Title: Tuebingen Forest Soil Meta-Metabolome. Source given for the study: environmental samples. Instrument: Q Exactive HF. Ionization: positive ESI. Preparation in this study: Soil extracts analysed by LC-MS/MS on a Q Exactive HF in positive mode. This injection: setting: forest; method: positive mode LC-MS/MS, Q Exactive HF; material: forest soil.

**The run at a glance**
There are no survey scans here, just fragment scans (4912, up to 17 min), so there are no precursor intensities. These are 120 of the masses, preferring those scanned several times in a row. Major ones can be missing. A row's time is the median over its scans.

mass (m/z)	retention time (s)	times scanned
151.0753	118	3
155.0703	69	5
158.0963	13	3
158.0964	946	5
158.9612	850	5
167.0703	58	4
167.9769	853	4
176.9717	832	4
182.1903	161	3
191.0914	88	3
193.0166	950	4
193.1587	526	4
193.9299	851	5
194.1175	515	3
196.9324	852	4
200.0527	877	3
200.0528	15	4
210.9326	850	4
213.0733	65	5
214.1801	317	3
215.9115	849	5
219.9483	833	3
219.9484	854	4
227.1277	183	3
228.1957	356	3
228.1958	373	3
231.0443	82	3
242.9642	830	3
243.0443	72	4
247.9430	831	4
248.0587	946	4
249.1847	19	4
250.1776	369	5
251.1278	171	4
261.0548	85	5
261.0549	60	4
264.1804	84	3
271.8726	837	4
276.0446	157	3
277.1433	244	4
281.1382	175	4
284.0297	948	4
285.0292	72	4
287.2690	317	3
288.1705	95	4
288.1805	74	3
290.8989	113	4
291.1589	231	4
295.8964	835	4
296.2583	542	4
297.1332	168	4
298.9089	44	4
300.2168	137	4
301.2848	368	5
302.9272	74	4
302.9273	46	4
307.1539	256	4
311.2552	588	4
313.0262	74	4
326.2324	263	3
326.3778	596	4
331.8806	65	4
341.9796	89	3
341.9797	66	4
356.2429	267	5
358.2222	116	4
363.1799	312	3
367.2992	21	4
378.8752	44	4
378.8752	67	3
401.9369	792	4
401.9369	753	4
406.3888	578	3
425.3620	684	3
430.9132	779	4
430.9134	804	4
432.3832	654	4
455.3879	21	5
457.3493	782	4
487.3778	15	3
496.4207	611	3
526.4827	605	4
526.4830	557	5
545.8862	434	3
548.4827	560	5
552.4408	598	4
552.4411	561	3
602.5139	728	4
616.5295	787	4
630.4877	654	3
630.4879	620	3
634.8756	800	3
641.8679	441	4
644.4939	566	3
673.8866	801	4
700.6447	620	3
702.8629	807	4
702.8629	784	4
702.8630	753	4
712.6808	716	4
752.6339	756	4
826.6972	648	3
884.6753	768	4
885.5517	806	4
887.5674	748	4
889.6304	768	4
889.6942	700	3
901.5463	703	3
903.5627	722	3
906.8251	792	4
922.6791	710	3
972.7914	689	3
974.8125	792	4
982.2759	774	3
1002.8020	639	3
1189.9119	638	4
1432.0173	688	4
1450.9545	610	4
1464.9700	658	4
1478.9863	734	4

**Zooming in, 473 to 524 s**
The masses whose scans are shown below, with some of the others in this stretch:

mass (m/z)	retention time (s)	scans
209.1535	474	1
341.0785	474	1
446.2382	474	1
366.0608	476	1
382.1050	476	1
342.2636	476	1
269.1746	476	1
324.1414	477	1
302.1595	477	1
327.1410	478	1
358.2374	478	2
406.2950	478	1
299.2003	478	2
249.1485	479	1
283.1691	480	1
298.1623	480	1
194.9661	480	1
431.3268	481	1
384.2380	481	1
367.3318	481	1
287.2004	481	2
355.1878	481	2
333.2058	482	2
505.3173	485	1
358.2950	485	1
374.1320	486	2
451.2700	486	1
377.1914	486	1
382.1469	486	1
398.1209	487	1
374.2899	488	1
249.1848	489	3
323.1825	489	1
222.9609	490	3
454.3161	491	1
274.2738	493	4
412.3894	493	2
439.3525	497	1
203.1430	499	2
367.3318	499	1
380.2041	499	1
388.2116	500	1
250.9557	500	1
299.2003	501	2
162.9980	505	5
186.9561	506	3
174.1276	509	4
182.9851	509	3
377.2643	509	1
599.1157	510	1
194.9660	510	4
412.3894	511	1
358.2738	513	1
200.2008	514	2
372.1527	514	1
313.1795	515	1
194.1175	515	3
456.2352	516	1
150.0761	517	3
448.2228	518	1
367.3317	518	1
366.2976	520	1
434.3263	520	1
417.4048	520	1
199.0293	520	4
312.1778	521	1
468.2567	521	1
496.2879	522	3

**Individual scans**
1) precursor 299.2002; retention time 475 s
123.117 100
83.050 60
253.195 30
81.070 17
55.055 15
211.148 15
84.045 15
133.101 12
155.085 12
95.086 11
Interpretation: Ion formula C20H27O2+; adduct and structure open.
Chance of each structure:
- CC(C)c1ccc2c(c1)CC=C1C(C)(C(=O)O)CCCC12C as [M+H]+ 0.06
- CC(C)c1ccc2c(c1)C(O)CC1C(C)(C(=O)O)CCCC21C as [M+H-H2O]+ 0.05
- CC(C)c1ccc2c(c1)CC1OC(=O)C3(C)CCCC2(C)C13 as [M+H]+ 0.04
- not listed 0.85
Annotated peaks:
- 55.055: C4H7+
- 81.070: C6H9+
- 83.050: C5H7O+
- 95.086: C7H11+
- 123.117: C9H15+
- 155.085: C12H11+
- 211.148: C16H19+ (C4H8O2 lost)
- 253.195: C19H25+ (CH2O2 lost)

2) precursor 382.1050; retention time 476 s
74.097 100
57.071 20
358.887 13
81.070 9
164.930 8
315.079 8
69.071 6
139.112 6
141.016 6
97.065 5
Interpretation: By mass alone: 139.112 C9H15O+, 97.065 C6H9O+, 81.070 C6H9+, 74.097 C4H12N+.

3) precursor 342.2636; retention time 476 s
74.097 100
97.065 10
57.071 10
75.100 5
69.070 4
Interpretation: Ion formula C19H36NO4+; adduct and structure open.
Annotated peaks:
- 57.071: C4H9+
- 69.070: C5H9+
- 74.097: C4H12N+
- 97.065: C6H9O+

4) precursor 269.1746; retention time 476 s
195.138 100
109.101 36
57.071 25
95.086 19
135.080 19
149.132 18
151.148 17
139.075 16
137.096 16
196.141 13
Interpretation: C15H25O4+; most likely C15H24O4 as [M+H]+. No structure assigned.
Annotated peaks:
- 57.071: C4H9+
- 95.086: C7H11+
- 109.101: C8H13+
- 135.080: C9H11O+
- 137.096: C9H13O+
- 139.075: C8H11O2+
- 149.132: C11H17+
- 151.148: C11H19+
- 195.138: C12H19O2+ (C3H6O2 lost)

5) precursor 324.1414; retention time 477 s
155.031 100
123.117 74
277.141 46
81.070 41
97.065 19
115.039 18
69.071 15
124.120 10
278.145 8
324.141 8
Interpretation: C14H23NNaO6+; most likely C14H23NO6 as [M+Na]+. No structure assigned. Class: Fatty Acyls.
Annotated peaks:
- 69.071: C5H9+
- 81.070: C6H9+
- 97.065: C6H9O+
- 115.039: C5H7O3+
- 123.117: C9H15+
- 155.031: C5H8NaO4+
- 324.141: precursor

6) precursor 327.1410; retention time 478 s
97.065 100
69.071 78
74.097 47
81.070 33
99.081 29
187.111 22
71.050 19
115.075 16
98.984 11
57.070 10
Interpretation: By mass alone: 115.075 C6H11O2+, 99.081 C6H11O+, 97.065 C6H9O+, 81.070 C6H9+, 74.097 C4H12N+.

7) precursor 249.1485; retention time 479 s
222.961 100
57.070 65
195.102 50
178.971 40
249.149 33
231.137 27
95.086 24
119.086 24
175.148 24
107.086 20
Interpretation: C15H21O3+; most likely C15H20O3 as [M+H]+. No structure assigned.
Annotated peaks:
- 57.070: C4H9+
- 95.086: C7H11+
- 107.086: C8H11+
- 119.086: C9H11+
- 175.148: C13H19+ (C2H2O3 lost)
- 195.102: C11H15O3+ (C4H6 lost)
- 249.149: precursor

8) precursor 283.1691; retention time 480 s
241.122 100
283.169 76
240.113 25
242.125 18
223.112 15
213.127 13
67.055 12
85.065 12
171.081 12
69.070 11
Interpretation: Ion formula C19H23O2+; adduct and structure open.
Chance of each structure for C19H22O2 [M+H]+:
- 12-hydroxy-1-oxo-20-norabieta-5(10),6,8,11,13-pentaene, CC(C)c1cc2ccc3c(c2cc1O)C(=O)CCC3(C)C 0.07
- CC1=C2C=Cc3c(ccc(C(C)C)c3O)C2(C)CCC1=O (in silico) 0.05
- not listed 0.88
Annotated peaks:
- 67.055: C5H7+
- 69.070: C5H9+
- 85.065: C5H9O+
- 171.081: C12H11O+
- 213.127: C15H17O+ (C4H6O lost)
- 223.112: C16H15O+ (C3H8O lost)
- 241.122: C16H17O2+ (C3H6 lost)
- 283.169: precursor

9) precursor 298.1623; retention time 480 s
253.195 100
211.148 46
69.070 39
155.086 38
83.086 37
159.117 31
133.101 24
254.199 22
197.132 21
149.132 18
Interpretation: By mass alone: 159.117 C12H15+, 155.086 C12H11+, 83.086 C6H11+, 69.070 C5H9+.

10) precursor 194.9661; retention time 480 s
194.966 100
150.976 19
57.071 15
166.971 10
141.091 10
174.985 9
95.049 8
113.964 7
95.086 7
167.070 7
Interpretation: Mass differences fit CO to 166.971, CO2 to 150.976.

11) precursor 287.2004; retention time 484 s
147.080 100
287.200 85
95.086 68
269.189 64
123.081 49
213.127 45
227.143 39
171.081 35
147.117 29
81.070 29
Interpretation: Ion formula C19H27O2+; adduct and structure open.
Annotated peaks:
- 81.070: C6H9+
- 95.086: C7H11+
- 123.081: C8H11O+
- 147.080: C10H11O+
- 147.117: C11H15+
- 171.081: C12H11O+
- 213.127: C15H17O+ (C4H10O lost)
- 227.143: C16H19O+ (C3H8O lost)
- 287.200: precursor

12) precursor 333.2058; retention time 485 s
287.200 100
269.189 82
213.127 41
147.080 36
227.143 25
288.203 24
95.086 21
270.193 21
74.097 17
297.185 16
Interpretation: C20H29O4+; most likely C20H28O4 as [M+H]+. No structure assigned.
Annotated peaks:
- 95.086: C7H11+
- 147.080: C10H11O+
- 227.143: C16H19O+
- 287.200: C19H27O2+ (CH2O2 lost)
- 297.185: C20H25O2+ (2 H2O lost)

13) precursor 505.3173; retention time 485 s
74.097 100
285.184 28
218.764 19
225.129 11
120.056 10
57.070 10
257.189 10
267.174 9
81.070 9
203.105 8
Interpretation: By mass alone: 120.056 C6H6N3+, 81.070 C6H9+, 74.097 C4H12N+, 57.070 C4H9+.

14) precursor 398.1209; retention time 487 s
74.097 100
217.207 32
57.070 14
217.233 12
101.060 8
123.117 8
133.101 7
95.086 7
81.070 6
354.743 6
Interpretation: By mass alone: 123.117 C9H15+, 101.060 C5H9O2+, 95.086 C7H11+, 81.070 C6H9+, 74.097 C4H12N+, 57.070 C4H9+.

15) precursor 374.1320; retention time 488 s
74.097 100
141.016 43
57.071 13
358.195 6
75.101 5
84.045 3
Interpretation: Candidate ion formulas, none certain: C16H19F3N3O4+ 0.14. By mass alone: 74.097 C4H12N+.

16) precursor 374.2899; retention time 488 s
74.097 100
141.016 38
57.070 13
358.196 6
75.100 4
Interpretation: Ion formula C20H40NO5+; adduct and structure open.
Annotated peaks:
- 57.070: C4H9+
- 74.097: C4H12N+

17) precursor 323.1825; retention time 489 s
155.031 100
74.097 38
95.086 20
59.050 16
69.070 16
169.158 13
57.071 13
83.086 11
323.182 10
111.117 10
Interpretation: Best ion formula, uncertain: C16H28NaO5+.
Annotated peaks:
- 57.071: C4H9+
- 59.050: C3H7O+
- 69.070: C5H9+
- 83.086: C6H11+
- 95.086: C7H11+
- 111.117: C8H15+
- 155.031: C5H8NaO4+
- 169.158: C11H21O+
- 323.182: precursor

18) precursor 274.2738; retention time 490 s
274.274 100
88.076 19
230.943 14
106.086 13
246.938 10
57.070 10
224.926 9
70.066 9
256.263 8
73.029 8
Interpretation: Ion formula C16H36NO2+; adduct and structure open.
Annotated peaks:
- 57.070: C4H9+
- 73.029: C3H5O2+
- 256.263: C16H34NO+ (H2O lost)
- 274.274: precursor

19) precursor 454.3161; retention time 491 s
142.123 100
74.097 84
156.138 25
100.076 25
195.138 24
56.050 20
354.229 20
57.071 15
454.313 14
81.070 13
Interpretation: Ion formula C25H44NO6+; adduct and structure open. A better scan would help confirm this.
Annotated peaks:
- 57.071: C4H9+
- 81.070: C6H9+
- 156.138: C9H18NO+
- 195.138: C12H19O2+
- 354.229: C19H32NO5+
- 454.313: precursor

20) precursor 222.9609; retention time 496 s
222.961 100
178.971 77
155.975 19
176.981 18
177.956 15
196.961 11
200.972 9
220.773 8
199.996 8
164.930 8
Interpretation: Mass differences fit CO2 to 178.971.

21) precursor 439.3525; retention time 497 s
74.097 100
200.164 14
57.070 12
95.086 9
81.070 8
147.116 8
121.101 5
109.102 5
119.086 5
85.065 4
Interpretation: Best ion formula, uncertain: C25H47N2O4+. This ion alone may not settle the call.
Annotated peaks:
- 57.070: C4H9+
- 74.097: C4H12N+
- 81.070: C6H9+
- 85.065: C5H9O+
- 95.086: C7H11+
- 109.102: C8H13+
- 119.086: C9H11+
- 147.116: C11H15+
- 200.164: C11H22NO2+

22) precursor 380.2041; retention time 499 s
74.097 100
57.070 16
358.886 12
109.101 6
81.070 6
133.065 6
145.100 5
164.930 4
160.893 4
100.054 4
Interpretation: Candidate ion formulas, none certain: C24H30NOS+ 0.44; C18H31NNaO6+ 0.17. By mass alone: 81.070 C6H9+, 74.097 C4H12N+, 57.070 C4H9+.

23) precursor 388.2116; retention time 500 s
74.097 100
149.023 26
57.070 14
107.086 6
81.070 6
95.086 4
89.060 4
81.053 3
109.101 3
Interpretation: Best ion formula, uncertain: C22H30NO5+.
Annotated peaks:
- 57.070: C4H9+
- 81.070: C6H9+
- 95.086: C7H11+
- 107.086: C8H11+
- 149.023: C8H5O3+

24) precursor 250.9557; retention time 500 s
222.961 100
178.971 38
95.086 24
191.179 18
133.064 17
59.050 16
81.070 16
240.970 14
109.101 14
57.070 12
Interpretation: Mass differences fit CO to 222.961.

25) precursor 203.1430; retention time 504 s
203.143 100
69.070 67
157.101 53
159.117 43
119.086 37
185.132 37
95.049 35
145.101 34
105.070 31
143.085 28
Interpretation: Ion formula C14H19O+; adduct and structure open.
Annotated peaks:
- 69.070: C5H9+
- 95.049: C6H7O+
- 105.070: C8H9+ (C6H10O lost)
- 119.086: C9H11+ (C5H8O lost)
- 143.085: C11H11+ (C3H8O lost)
- 145.101: C11H13+ (C3H6O lost)
- 157.101: C12H13+ (C2H6O lost)
- 159.117: C12H15+ (C2H4O lost)
- 185.132: C14H17+ (H2O lost)
- 203.143: precursor

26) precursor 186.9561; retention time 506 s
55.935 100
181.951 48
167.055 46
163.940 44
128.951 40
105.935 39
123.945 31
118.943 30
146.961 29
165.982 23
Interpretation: Likely inorganic or metal-containing ion.

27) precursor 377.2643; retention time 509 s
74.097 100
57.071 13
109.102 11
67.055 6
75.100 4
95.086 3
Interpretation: Candidate ion formulas, none certain: C18H37N2O6+ 0.80. Assuming C18H37N2O6+: fragments: 109.102 C8H13+, 74.097 C4H12N+, 67.055 C5H7+, 57.071 C4H9+.

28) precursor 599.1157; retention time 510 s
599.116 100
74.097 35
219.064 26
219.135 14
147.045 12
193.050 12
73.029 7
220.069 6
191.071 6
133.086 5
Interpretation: By mass alone: 74.097 C4H12N+.

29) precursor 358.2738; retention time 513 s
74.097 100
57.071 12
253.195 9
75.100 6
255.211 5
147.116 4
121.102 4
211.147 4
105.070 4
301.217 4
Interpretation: Ion formula C23H36NO2+; adduct and structure open. This ion alone may not settle the call.
Annotated peaks:
- 57.071: C4H9+
- 74.097: C4H12N+
- 253.195: C19H25+
- 255.211: C19H27+

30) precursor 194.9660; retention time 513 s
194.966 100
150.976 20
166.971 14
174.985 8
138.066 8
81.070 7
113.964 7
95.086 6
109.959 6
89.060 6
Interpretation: Mass differences fit CO to 166.971, CO2 to 150.976.

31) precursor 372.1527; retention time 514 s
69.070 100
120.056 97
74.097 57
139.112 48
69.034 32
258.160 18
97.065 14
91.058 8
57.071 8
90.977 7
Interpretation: Candidate ion formulas, none certain: C17H23N3NaO5+ 0.12. By mass alone: 139.112 C9H15O+, 120.056 C6H6N3+, 97.065 C6H9O+, 74.097 C4H12N+, 69.070 C5H9+.

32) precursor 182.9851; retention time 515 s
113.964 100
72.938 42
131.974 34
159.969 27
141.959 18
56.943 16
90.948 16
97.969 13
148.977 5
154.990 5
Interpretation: Likely inorganic or metal-containing ion.

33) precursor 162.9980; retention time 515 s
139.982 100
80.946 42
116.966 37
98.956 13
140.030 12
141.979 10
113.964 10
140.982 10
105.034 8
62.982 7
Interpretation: Likely inorganic or metal-containing ion.

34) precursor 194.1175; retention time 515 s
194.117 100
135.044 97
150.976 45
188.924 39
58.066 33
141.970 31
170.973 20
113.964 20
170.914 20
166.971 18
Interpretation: C11H16NO2+; most likely C11H15NO2 as [M+H]+. No structure assigned.
Chance of each structure for C11H15NO2 [M+H]+:
- 1,3-Benzodioxolylbutanamine, CCC(N)Cc1ccc2c(c1)OCO2 0.13
- CC(N)CCc1ccc2cc1OCO2 0.05
- CNC(C)Cc1cccc(C(=O)O)c1 (in silico) 0.03
- not listed 0.79
Annotated peaks:
- 58.066: C3H8N+
- 135.044: C8H7O2+ (C3H9N lost)
- 194.117: precursor

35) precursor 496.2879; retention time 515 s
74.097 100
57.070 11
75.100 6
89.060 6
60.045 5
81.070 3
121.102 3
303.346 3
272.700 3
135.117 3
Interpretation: Best ion formula, uncertain: C24H43NNaO8+. This ion alone may not settle the call.
Annotated peaks:
- 57.070: C4H9+
- 60.045: C2H6NO+
- 74.097: C4H12N+
- 89.060: C4H9O2+

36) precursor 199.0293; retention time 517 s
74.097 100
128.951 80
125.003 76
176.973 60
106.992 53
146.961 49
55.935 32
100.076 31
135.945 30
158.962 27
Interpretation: No annotation.

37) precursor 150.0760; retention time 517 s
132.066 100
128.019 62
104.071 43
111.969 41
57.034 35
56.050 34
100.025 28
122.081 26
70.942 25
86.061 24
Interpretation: C5H12NO4+; most likely C5H11NO4 as [M+H]+. No structure assigned.

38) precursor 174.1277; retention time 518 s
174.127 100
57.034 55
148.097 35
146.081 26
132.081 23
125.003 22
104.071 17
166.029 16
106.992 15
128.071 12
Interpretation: Best ion formula, uncertain: C12H16N+. Much of the strong signal is not assigned to this ion.

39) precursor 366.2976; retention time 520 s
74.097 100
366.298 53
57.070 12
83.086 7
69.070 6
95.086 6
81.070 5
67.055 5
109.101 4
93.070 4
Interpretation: Ion formula C20H41NNaO3+; adduct and structure open. This ion alone may not settle the call.
Annotated peaks:
- 57.070: C4H9+
- 67.055: C5H7+
- 69.070: C5H9+
- 74.097: C4H12N+
- 81.070: C6H9+
- 83.086: C6H11+
- 95.086: C7H11+
- 366.298: precursor

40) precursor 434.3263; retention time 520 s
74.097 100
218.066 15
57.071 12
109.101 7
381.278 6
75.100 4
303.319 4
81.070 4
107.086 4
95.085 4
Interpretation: Best ion formula, uncertain: C26H44NO4+.
Annotated peaks:
- 57.071: C4H9+
- 74.097: C4H12N+
- 109.101: C8H13+

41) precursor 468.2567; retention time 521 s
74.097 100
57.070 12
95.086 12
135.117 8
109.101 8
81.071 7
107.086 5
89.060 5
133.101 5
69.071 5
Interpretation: Ion formula C22H39NNaO8+; adduct and structure open. This ion alone may not settle the call.
Annotated peaks:
- 57.070: C4H9+
- 69.071: C5H9+
- 74.097: C4H12N+
- 81.071: C6H9+
- 89.060: C4H9O2+
- 95.086: C7H11+
- 107.086: C8H11+
- 109.101: C8H13+
- 135.117: C10H15+

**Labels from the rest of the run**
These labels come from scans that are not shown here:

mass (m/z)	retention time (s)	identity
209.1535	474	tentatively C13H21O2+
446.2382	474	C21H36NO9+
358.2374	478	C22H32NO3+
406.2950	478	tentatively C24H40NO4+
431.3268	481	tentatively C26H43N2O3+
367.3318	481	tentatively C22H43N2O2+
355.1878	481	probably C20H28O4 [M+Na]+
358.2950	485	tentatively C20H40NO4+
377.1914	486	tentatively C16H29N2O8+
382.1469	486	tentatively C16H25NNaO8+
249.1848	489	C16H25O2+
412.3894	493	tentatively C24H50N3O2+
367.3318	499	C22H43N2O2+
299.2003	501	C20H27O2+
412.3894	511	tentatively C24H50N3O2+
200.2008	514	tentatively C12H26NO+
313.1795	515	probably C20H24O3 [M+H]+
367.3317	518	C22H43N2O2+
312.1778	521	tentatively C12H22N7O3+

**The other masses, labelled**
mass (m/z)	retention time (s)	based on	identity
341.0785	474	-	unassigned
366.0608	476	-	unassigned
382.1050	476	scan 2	unassigned
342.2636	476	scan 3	C19H36NO4+
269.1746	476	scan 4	probably C15H24O4 [M+H]+
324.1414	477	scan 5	probably C14H23NO6 [M+Na]+
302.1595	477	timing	probably [M+H]+ of the molecule that gives 324.1414 (C14H23NO6)
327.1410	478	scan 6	unassigned
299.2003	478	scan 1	C20H27O2+
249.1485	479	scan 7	probably C15H20O3 [M+H]+
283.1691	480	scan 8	C19H23O2+
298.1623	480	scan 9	unassigned
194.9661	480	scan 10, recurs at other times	unassigned (perhaps background, or a peak's tail)
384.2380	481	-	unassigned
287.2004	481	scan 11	C19H27O2+
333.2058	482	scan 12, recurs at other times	probably C20H28O4 [M+H]+ (perhaps background, or a peak's tail)
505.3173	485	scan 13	unassigned
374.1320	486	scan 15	unassigned
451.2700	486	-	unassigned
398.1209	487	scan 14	unassigned
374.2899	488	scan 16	C20H40NO5+
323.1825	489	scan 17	tentatively C16H28NaO5+
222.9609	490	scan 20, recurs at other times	unassigned (perhaps background, or a peak's tail)
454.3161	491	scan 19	probably C25H44NO6+
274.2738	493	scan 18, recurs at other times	C16H36NO2+ (perhaps background, or a peak's tail)
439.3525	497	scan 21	tentatively C25H47N2O4+
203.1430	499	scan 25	C14H19O+
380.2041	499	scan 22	unassigned
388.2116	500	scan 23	tentatively C22H30NO5+
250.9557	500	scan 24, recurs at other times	unassigned (perhaps background, or a peak's tail)
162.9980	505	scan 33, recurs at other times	probably an inorganic or metal-containing ion (perhaps background, or a peak's tail)
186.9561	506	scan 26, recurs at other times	probably an inorganic or metal-containing ion (perhaps background, or a peak's tail)
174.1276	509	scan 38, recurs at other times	tentatively C12H16N+ (the spectrum may be mixed) (perhaps background, or a peak's tail)
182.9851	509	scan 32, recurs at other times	probably an inorganic or metal-containing ion (perhaps background, or a peak's tail)
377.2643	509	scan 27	unassigned
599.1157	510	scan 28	unassigned
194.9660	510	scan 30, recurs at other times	unassigned (perhaps background, or a peak's tail)
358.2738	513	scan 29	probably C23H36NO2+
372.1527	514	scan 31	unassigned
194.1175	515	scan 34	probably C11H15NO2 [M+H]+
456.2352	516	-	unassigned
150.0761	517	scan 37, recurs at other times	probably C5H11NO4 [M+H]+ (perhaps background, or a peak's tail)
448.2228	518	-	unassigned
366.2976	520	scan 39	probably C20H41NNaO3+
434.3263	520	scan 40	tentatively C26H44NO4+
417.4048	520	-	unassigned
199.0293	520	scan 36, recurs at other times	unassigned (perhaps background, or a peak's tail)
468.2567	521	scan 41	probably C22H39NNaO8+
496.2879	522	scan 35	tentatively C24H43NNaO8+

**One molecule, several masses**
- At 477 s, 2 masses probably come from one molecule, C14H23NO6: 324.1414 [M+Na]+ and 302.1595 [M+H]+.